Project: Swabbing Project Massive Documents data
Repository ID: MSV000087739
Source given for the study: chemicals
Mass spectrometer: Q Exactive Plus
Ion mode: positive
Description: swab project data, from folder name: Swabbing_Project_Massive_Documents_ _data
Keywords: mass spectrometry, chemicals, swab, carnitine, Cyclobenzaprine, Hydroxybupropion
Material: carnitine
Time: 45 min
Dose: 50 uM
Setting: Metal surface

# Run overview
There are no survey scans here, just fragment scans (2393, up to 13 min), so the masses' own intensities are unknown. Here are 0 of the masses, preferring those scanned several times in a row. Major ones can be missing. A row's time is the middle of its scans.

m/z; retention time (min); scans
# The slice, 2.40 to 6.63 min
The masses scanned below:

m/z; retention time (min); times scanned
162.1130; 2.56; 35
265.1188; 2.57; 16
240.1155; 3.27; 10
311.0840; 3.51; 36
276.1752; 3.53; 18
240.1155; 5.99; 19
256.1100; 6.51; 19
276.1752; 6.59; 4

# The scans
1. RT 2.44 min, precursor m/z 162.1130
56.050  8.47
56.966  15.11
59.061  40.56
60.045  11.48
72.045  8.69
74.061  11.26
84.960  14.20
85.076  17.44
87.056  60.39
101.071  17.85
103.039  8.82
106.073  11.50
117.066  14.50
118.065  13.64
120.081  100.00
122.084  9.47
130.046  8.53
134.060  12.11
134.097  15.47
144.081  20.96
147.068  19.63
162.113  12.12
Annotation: Ion formula probably C7H16NO3+.

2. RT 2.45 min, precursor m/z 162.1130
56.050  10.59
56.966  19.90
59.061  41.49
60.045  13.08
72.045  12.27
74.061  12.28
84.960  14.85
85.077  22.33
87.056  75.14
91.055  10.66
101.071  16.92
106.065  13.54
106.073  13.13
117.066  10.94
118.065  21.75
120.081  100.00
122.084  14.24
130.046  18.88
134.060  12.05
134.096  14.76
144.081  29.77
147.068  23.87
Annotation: Ion formula probably C7H16NO3+.

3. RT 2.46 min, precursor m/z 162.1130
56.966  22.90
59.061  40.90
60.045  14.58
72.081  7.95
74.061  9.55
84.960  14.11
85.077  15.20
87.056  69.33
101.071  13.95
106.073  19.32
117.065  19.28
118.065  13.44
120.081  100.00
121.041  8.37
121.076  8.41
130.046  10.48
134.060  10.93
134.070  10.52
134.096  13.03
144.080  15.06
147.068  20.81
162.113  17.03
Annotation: Ion formula probably C7H16NO3+.

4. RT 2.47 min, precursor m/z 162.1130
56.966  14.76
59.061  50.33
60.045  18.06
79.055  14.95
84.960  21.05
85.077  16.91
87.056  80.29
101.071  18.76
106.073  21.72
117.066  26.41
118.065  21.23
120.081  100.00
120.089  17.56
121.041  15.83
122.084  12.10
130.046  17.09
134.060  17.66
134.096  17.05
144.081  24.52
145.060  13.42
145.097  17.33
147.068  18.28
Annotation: Ion formula probably C7H16NO3+.

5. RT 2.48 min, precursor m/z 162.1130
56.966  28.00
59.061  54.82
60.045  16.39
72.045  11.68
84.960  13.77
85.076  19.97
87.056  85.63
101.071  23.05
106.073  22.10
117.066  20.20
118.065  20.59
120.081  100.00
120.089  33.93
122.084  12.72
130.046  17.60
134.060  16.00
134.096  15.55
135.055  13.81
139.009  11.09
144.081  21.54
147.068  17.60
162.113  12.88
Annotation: Ion formula probably C7H16NO3+.

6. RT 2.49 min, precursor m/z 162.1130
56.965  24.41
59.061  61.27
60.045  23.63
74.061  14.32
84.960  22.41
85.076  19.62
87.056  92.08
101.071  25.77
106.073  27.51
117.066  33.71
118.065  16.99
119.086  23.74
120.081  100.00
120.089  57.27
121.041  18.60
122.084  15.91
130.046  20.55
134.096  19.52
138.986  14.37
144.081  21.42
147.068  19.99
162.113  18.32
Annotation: Ion formula probably C7H16NO3+. Much of the strong signal is not assigned to this ion.

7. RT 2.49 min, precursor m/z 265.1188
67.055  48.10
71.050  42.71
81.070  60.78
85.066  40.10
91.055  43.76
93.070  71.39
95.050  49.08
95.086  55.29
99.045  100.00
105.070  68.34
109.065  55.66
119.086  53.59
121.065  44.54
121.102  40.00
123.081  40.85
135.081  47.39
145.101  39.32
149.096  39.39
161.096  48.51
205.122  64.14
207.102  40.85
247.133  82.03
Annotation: Likely Phenylacetylglutamine, NC(=O)CCC(NC(=O)Cc1ccccc1)C(=O)O (C13H16N2O4, [M+H]+). A better scan would help confirm this. Confidence 0.73.
Chance of each structure for C13H16N2O4 [M+H]+:
  Phenylacetylglutamine, NC(=O)CCC(NC(=O)Cc1ccccc1)C(=O)O, p=73%
  not listed, p=27%
Annotated peaks:
  m/z 207.102 C12H15O3+ (CH2N2O lost)
  m/z 161.096 C11H13O+
  m/z 149.096 C10H13O+
  m/z 145.101 C11H13+
  m/z 135.081 C9H11O+
  m/z 123.081 C8H11O+
  m/z 121.065 C8H9O+
  m/z 119.086 C9H11+
  m/z 109.065 C7H9O+
  m/z 105.070 C8H9+
  m/z 99.045 C5H7O2+
  m/z 95.086 C7H11+
  m/z 95.050 C6H7O+
  m/z 93.070 C7H9+
  m/z 91.055 C7H7+ benzyl/tropylium
  m/z 85.066 C5H9O+
  m/z 81.070 C6H9+
  m/z 71.050 C4H7O+
  m/z 67.055 C5H7+

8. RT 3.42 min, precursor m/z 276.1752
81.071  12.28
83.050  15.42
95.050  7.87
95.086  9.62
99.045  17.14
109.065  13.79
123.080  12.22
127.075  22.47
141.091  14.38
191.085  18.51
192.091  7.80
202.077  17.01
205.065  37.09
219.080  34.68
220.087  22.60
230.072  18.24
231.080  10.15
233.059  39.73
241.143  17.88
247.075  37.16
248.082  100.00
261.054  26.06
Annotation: Small ions: 95.086 C7H11+, 81.071 C6H9+.

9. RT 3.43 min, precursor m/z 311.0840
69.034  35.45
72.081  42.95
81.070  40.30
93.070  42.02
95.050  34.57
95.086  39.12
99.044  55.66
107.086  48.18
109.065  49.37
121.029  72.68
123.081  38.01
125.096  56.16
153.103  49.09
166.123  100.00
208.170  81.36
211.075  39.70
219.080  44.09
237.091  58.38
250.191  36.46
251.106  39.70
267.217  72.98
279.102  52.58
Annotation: Small ions: 107.086 C8H11+, 95.086 C7H11+, 93.070 C7H9+, 81.070 C6H9+, 72.081 C4H10N+, 69.034 C4H5O+.

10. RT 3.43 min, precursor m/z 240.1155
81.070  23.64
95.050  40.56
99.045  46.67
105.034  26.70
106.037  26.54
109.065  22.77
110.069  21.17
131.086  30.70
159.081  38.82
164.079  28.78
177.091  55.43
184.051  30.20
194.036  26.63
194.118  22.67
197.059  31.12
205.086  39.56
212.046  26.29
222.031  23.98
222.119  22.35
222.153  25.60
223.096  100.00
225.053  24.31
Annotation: Small ions: 131.086 C10H11+, 81.070 C6H9+.

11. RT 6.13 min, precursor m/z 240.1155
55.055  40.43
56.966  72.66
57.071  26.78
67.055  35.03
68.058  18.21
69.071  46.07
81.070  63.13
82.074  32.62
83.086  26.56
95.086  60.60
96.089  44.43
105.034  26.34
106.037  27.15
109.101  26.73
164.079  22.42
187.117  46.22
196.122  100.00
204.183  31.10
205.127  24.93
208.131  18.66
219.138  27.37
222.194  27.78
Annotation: Small ions: 109.101 C8H13+, 95.086 C7H11+, 83.086 C6H11+, 81.070 C6H9+, 69.071 C5H9+, 67.055 C5H7+, 57.071 C4H9+, 55.055 C4H7+.

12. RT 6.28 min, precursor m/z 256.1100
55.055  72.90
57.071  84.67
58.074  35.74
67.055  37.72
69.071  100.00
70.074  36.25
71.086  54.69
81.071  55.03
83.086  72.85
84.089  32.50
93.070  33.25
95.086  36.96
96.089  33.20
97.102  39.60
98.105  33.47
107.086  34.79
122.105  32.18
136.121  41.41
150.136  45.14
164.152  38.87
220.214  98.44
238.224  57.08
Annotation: Ion formula probably C13H19ClNO2+. A better scan would help confirm this. Confidence 0.76.
Annotated peaks:
  m/z 107.086 C8H11+
  m/z 97.102 C7H13+
  m/z 95.086 C7H11+
  m/z 93.070 C7H9+
  m/z 83.086 C6H11+
  m/z 81.071 C6H9+
  m/z 71.086 C5H11+
  m/z 69.071 C5H9+
  m/z 67.055 C5H7+
  m/z 57.071 C4H9+
  m/z 55.055 C4H7+

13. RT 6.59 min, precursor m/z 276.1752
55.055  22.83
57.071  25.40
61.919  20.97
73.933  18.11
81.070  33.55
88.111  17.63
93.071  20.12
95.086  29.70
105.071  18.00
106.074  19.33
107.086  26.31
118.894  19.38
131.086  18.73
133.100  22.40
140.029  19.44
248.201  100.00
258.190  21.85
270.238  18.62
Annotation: Ion formula probably C20H22N+. A better scan would help confirm this.

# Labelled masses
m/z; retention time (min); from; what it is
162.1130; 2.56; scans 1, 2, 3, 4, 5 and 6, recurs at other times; tentatively C7H16NO3+ (perhaps background, or a peak's tail)
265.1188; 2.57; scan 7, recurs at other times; likely Phenylacetylglutamine, C13H16N2O4 [M+H]+ (perhaps background, or a peak's tail)
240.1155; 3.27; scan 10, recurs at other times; not assigned (perhaps background, or a peak's tail)
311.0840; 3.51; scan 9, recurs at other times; not assigned (perhaps background, or a peak's tail)
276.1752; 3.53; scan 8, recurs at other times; not assigned (perhaps background, or a peak's tail)
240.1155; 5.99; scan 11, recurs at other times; not assigned (perhaps background, or a peak's tail)
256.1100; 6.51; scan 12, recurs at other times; tentatively C13H19ClNO2+ (perhaps background, or a peak's tail)
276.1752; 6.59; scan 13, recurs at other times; tentatively C20H22N+ (perhaps background, or a peak's tail)